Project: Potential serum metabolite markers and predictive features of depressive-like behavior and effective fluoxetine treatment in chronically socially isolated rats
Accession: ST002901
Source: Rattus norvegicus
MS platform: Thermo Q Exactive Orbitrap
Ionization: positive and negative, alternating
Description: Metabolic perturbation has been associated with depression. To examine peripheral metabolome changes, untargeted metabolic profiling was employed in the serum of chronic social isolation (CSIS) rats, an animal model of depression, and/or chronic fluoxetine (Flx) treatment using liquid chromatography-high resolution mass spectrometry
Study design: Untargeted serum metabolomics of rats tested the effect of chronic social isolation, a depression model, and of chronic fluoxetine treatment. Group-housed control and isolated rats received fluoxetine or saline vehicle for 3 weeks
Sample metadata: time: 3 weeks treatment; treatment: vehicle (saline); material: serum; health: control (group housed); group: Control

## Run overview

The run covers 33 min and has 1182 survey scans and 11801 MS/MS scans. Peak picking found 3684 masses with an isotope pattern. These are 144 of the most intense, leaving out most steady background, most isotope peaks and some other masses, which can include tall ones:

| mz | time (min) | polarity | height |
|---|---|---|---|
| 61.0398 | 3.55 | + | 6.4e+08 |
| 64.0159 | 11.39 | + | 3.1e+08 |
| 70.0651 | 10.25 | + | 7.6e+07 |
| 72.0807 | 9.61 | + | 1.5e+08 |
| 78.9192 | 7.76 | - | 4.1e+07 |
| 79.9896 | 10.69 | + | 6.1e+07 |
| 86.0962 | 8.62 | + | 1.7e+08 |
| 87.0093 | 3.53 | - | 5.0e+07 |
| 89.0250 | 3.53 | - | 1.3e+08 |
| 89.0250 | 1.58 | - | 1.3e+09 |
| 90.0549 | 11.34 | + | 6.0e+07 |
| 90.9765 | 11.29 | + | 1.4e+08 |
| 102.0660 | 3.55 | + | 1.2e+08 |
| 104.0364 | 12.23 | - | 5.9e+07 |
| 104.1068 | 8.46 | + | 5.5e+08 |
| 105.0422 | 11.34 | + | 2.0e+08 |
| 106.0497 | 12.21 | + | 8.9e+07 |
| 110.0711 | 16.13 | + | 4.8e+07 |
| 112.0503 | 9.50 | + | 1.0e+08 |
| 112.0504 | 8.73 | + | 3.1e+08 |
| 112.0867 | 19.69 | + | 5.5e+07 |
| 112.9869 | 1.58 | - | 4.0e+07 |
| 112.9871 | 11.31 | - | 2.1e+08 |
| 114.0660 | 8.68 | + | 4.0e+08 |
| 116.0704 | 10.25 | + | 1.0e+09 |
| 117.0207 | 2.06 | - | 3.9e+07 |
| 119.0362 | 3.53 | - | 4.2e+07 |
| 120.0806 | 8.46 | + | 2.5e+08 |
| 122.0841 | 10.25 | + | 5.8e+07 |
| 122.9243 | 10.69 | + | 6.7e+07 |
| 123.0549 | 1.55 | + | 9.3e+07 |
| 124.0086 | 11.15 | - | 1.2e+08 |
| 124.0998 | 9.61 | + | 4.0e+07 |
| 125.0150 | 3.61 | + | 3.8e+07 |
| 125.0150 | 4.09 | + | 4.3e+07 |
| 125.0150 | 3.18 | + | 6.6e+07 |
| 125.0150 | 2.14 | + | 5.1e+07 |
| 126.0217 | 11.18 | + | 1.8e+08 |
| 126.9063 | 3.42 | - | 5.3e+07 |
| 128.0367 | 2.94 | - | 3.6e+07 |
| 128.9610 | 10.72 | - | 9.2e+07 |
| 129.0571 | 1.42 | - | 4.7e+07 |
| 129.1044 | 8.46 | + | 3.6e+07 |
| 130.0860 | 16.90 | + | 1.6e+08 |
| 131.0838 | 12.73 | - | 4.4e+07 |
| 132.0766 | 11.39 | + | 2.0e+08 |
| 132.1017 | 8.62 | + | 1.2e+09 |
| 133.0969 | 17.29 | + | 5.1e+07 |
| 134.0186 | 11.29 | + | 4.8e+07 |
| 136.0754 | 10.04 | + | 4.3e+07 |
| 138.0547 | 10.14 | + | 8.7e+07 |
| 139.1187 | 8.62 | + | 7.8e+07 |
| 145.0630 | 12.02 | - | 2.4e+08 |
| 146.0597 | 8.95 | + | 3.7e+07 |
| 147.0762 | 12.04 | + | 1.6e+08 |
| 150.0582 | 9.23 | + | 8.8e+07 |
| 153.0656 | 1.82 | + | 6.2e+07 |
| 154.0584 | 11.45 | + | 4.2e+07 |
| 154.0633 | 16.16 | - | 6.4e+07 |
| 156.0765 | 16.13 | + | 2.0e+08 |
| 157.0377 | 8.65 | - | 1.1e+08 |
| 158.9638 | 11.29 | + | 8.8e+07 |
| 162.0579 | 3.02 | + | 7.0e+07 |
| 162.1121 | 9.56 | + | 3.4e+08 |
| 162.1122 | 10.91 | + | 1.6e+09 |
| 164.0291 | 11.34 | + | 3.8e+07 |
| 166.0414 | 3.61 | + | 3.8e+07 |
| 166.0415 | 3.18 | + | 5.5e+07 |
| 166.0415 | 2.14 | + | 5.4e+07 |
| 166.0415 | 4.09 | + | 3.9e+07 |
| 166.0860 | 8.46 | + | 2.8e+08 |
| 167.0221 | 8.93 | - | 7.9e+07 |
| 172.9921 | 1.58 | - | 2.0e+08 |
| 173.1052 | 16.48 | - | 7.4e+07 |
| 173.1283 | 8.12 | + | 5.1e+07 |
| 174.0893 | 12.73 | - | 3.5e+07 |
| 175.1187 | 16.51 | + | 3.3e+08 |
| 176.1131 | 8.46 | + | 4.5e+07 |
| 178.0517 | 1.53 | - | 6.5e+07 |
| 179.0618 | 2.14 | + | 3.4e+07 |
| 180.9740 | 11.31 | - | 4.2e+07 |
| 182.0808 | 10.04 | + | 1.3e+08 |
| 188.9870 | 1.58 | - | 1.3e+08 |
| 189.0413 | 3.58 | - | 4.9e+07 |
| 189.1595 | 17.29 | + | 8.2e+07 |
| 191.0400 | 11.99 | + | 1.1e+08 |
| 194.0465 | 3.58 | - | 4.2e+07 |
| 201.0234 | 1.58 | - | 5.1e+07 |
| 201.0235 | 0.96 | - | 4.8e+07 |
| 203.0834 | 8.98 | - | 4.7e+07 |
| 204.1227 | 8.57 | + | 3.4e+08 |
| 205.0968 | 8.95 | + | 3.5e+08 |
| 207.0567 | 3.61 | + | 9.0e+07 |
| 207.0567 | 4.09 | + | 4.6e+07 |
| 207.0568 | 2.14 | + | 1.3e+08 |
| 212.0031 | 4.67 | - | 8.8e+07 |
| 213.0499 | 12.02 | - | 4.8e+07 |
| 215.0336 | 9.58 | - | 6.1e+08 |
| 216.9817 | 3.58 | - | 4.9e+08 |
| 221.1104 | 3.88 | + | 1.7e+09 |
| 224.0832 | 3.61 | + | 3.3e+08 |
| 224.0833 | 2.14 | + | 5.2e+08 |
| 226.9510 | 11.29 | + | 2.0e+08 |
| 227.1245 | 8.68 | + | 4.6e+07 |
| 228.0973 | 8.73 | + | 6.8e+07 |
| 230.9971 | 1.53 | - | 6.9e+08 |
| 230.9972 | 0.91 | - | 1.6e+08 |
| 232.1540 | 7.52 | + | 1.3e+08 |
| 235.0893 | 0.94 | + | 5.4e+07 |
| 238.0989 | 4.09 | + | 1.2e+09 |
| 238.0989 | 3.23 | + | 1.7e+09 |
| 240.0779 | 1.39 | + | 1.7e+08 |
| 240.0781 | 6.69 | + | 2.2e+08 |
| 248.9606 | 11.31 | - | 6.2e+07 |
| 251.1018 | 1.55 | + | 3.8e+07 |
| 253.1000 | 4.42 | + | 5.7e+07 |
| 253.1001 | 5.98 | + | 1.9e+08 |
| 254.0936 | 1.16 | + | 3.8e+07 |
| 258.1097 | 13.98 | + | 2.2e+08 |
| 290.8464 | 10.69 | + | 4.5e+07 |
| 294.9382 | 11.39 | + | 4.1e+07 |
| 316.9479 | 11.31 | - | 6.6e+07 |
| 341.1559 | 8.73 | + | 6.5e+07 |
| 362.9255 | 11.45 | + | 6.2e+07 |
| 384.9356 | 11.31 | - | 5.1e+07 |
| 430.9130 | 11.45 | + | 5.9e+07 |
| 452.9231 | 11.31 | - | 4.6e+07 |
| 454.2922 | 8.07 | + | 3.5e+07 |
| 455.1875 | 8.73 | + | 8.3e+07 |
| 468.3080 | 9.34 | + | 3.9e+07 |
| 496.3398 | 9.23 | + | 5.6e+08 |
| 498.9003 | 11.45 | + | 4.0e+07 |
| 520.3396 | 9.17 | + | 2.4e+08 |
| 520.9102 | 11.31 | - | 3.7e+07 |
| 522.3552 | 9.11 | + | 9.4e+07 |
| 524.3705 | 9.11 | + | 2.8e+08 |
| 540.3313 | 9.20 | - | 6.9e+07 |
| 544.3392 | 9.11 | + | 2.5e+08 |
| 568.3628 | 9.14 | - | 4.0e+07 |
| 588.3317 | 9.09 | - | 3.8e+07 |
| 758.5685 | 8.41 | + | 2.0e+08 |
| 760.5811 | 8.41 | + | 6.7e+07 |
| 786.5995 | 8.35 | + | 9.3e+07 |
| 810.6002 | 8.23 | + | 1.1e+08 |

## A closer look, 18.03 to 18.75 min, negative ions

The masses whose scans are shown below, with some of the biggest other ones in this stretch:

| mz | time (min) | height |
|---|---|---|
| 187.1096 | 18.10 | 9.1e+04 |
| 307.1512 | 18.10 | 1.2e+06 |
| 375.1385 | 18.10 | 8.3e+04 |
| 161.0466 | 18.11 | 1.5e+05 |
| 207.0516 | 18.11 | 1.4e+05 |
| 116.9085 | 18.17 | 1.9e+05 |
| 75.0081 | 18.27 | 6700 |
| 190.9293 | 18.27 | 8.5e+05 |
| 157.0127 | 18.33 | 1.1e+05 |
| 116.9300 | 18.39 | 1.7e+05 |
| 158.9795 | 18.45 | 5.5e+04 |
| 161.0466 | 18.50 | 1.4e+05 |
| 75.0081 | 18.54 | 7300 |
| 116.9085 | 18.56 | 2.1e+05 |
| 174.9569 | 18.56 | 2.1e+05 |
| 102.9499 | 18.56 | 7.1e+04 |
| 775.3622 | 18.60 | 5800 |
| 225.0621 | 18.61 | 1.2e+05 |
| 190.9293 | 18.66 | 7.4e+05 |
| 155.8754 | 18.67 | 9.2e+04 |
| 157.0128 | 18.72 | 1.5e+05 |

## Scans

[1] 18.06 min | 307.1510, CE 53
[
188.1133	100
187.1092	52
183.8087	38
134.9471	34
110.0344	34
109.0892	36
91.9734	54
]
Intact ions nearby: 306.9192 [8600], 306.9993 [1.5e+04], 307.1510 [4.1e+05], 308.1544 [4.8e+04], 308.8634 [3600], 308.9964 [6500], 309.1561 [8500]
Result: The ion is C12H23N2O7-. A better scan would help confirm this.

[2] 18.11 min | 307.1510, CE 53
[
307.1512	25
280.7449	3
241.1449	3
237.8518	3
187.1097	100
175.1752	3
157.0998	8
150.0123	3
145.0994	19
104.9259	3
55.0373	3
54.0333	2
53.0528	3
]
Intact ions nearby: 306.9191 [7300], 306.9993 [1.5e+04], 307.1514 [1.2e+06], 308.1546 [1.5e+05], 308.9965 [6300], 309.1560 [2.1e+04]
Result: Ion C12H23N2O7-, likely [M-H]- of C12H24N2O7; structure open.
Candidates for C12H24N2O7 [M-H]-, with the chance of each:
  NC(CCCCNC1OC(CO)C(O)C(O)C1O)C(=O)O (16%)
  fructosyl-lysine, NC(CCCCNCC(=O)C(O)C(O)C(O)CO)C(=O)O (12%)
  NC(CCCCNC(C=O)C(O)C(O)C(O)CO)C(=O)O (7%)
  none of these (65%)
Peak assignments:
  145.0994 = C6H13N2O2-
  187.1097 = C8H15N2O3-
  307.1512 = C12H23N2O7- (precursor)

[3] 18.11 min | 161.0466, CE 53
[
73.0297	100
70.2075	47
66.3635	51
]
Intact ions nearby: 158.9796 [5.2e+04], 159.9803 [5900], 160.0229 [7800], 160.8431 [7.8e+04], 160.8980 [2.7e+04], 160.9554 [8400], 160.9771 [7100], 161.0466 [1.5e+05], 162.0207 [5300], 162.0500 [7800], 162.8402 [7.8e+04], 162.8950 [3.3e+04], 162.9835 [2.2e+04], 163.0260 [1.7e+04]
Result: Ion formula probably C7H5N4O-. This ion alone may not settle the call.

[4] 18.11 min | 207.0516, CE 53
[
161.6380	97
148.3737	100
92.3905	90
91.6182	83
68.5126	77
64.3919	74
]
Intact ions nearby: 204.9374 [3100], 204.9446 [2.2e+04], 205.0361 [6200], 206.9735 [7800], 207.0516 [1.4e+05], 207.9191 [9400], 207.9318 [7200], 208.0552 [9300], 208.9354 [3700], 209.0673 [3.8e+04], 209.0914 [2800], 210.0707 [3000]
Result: Ion formula probably C7H11O7-. A better scan would help confirm this. Much of the strong signal is not assigned to this ion.

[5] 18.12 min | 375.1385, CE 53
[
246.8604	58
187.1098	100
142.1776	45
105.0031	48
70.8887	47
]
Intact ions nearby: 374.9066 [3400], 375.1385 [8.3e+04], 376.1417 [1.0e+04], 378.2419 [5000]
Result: Elutes with scan 2, and together they fit one molecule, C12H24N2O7, as [M-H]- there and [M-H+HCOONa]- here. The ion is then C13H24N2NaO9-.

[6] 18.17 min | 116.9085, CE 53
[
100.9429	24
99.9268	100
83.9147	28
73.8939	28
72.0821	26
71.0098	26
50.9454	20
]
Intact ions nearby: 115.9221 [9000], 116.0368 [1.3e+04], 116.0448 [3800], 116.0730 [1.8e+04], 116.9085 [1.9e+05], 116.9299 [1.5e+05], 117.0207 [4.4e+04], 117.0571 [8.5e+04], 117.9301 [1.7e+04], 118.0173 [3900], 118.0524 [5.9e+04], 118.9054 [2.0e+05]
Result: Likely inorganic or metal-containing ion. The spectrum may be mixed.

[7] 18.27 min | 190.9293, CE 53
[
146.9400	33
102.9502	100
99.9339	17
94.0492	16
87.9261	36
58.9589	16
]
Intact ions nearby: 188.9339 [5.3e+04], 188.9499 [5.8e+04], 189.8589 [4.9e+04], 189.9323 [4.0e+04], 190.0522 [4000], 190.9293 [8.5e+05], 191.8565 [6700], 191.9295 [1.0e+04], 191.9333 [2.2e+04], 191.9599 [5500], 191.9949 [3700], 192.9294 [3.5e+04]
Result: Likely inorganic or metal-containing ion.

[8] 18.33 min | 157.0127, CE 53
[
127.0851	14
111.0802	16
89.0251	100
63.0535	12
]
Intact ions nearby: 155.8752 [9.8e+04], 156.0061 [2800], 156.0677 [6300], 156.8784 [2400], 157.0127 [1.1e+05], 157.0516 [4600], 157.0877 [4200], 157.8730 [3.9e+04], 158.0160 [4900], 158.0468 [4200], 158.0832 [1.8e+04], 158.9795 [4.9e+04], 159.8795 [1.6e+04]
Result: Ion formula probably C5H2N4NaO-. This ion alone may not settle the call. Much of the strong signal is not assigned to this ion.

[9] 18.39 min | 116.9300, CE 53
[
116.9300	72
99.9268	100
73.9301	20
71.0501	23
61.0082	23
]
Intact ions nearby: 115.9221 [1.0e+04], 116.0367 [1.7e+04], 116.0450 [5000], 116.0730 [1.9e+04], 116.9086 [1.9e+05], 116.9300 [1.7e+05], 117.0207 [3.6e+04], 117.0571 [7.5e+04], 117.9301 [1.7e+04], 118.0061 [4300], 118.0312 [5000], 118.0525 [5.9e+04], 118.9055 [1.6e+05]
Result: Likely inorganic or metal-containing ion. The spectrum may be mixed.

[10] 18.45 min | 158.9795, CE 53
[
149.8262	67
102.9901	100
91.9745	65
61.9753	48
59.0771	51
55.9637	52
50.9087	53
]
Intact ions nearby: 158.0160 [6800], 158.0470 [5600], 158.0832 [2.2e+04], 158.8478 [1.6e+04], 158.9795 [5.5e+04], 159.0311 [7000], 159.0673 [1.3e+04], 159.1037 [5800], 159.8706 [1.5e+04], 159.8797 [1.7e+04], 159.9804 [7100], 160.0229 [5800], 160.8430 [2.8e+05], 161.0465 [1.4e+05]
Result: Likely inorganic or metal-containing ion.

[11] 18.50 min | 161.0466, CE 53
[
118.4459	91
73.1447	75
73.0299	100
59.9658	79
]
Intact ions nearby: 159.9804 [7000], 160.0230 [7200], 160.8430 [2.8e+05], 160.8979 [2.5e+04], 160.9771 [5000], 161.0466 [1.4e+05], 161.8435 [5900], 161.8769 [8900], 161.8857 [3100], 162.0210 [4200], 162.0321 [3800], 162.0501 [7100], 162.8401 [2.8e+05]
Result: Ion formula probably C7H5N4O-. This ion alone may not settle the call. The spectrum may be mixed.

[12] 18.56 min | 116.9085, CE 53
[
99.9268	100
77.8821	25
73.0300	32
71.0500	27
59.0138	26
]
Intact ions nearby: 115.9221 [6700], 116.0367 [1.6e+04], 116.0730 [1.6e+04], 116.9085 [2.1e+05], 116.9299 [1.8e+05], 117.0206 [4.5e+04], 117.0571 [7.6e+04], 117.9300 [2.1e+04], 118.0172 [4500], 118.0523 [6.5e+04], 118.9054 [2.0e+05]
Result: Unassigned. The spectrum may be mixed.

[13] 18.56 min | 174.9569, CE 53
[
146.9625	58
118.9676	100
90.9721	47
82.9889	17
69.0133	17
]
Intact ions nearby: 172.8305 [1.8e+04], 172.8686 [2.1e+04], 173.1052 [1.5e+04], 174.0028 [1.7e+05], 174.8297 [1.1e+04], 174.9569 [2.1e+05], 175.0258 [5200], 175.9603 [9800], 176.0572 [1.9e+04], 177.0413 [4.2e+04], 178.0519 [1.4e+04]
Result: Likely inorganic or metal-containing ion. A better scan would help confirm this.

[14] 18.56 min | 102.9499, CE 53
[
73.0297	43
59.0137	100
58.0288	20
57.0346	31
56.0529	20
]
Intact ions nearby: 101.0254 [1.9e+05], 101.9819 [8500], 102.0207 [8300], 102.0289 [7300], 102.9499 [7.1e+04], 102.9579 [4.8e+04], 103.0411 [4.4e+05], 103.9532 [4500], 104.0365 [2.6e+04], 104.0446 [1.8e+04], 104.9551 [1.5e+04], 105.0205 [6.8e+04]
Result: No annotation. The spectrum may be mixed.

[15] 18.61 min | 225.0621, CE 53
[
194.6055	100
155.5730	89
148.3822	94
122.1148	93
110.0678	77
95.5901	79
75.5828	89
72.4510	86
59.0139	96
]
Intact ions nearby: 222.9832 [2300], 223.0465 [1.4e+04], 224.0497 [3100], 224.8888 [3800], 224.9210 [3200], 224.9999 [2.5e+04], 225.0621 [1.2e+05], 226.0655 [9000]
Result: Ion formula probably C8H9N4O4-. This ion alone may not settle the call. Much of the strong signal is not assigned to this ion.

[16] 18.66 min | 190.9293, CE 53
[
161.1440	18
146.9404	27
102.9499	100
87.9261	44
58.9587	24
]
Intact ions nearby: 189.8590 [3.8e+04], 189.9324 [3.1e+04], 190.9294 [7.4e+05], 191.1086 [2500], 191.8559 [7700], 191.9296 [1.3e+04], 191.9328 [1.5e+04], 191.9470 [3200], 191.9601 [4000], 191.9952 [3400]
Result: Likely inorganic or metal-containing ion.

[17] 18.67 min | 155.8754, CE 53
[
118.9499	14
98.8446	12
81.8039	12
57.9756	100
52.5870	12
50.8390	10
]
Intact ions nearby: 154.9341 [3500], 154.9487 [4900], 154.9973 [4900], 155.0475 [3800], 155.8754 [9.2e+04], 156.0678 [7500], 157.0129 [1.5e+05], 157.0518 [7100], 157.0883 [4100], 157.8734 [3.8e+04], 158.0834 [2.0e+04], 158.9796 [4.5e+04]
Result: Likely inorganic or metal-containing ion. A better scan would help confirm this.

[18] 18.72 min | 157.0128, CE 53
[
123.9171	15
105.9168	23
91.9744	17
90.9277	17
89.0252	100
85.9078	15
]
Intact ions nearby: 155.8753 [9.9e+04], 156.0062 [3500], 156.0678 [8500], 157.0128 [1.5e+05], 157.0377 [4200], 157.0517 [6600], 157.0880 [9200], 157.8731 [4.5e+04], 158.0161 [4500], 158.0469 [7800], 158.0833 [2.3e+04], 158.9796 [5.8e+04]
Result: Likely inorganic or metal-containing ion.

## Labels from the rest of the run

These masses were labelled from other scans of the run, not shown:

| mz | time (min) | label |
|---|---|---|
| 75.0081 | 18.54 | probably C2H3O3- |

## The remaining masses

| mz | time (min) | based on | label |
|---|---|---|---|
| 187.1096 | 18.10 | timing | probably an in-source fragment of the molecule that gives 307.1512 (C12H24N2O7) |
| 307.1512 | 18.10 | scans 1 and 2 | probably C12H24N2O7 [M-H]- |
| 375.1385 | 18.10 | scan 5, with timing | probably [M-H+HCOONa]- of the molecule that gives 307.1512 (C12H24N2O7) |
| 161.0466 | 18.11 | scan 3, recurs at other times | tentatively C7H5N4O- (perhaps background, or a peak's tail) |
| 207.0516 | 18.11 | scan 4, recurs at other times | tentatively C7H11O7- (the spectrum may be mixed) (perhaps background, or a peak's tail) |
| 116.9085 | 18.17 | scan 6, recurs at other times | probably an inorganic or metal-containing ion (perhaps background, or a peak's tail) |
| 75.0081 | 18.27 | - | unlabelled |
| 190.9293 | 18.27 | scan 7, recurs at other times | probably an inorganic or metal-containing ion (perhaps background, or a peak's tail) |
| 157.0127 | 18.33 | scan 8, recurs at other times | tentatively C5H2N4NaO- (the spectrum may be mixed) (perhaps background, or a peak's tail) |
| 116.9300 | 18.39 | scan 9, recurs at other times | probably an inorganic or metal-containing ion (perhaps background, or a peak's tail) |
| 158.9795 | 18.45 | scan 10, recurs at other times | probably an inorganic or metal-containing ion (perhaps background, or a peak's tail) |
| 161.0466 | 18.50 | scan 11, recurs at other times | tentatively C7H5N4O- (the spectrum may be mixed) (perhaps background, or a peak's tail) |
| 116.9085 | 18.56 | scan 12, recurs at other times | unlabelled (perhaps background, or a peak's tail) |
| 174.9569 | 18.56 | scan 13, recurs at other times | probably an inorganic or metal-containing ion (perhaps background, or a peak's tail) |
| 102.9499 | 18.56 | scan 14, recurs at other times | unlabelled (perhaps background, or a peak's tail) |
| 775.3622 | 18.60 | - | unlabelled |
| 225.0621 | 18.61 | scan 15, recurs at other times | tentatively C8H9N4O4- (the spectrum may be mixed) (perhaps background, or a peak's tail) |
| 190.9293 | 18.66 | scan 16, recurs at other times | probably an inorganic or metal-containing ion (perhaps background, or a peak's tail) |
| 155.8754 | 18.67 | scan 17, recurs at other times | probably an inorganic or metal-containing ion (perhaps background, or a peak's tail) |
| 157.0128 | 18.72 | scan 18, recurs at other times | probably an inorganic or metal-containing ion (perhaps background, or a peak's tail) |

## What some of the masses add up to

- At 18.10 min, 3 masses probably come from one molecule, C12H24N2O7: 307.1512 [M-H]-, 375.1385 [M-H+HCOONa]- and 187.1096 fragment.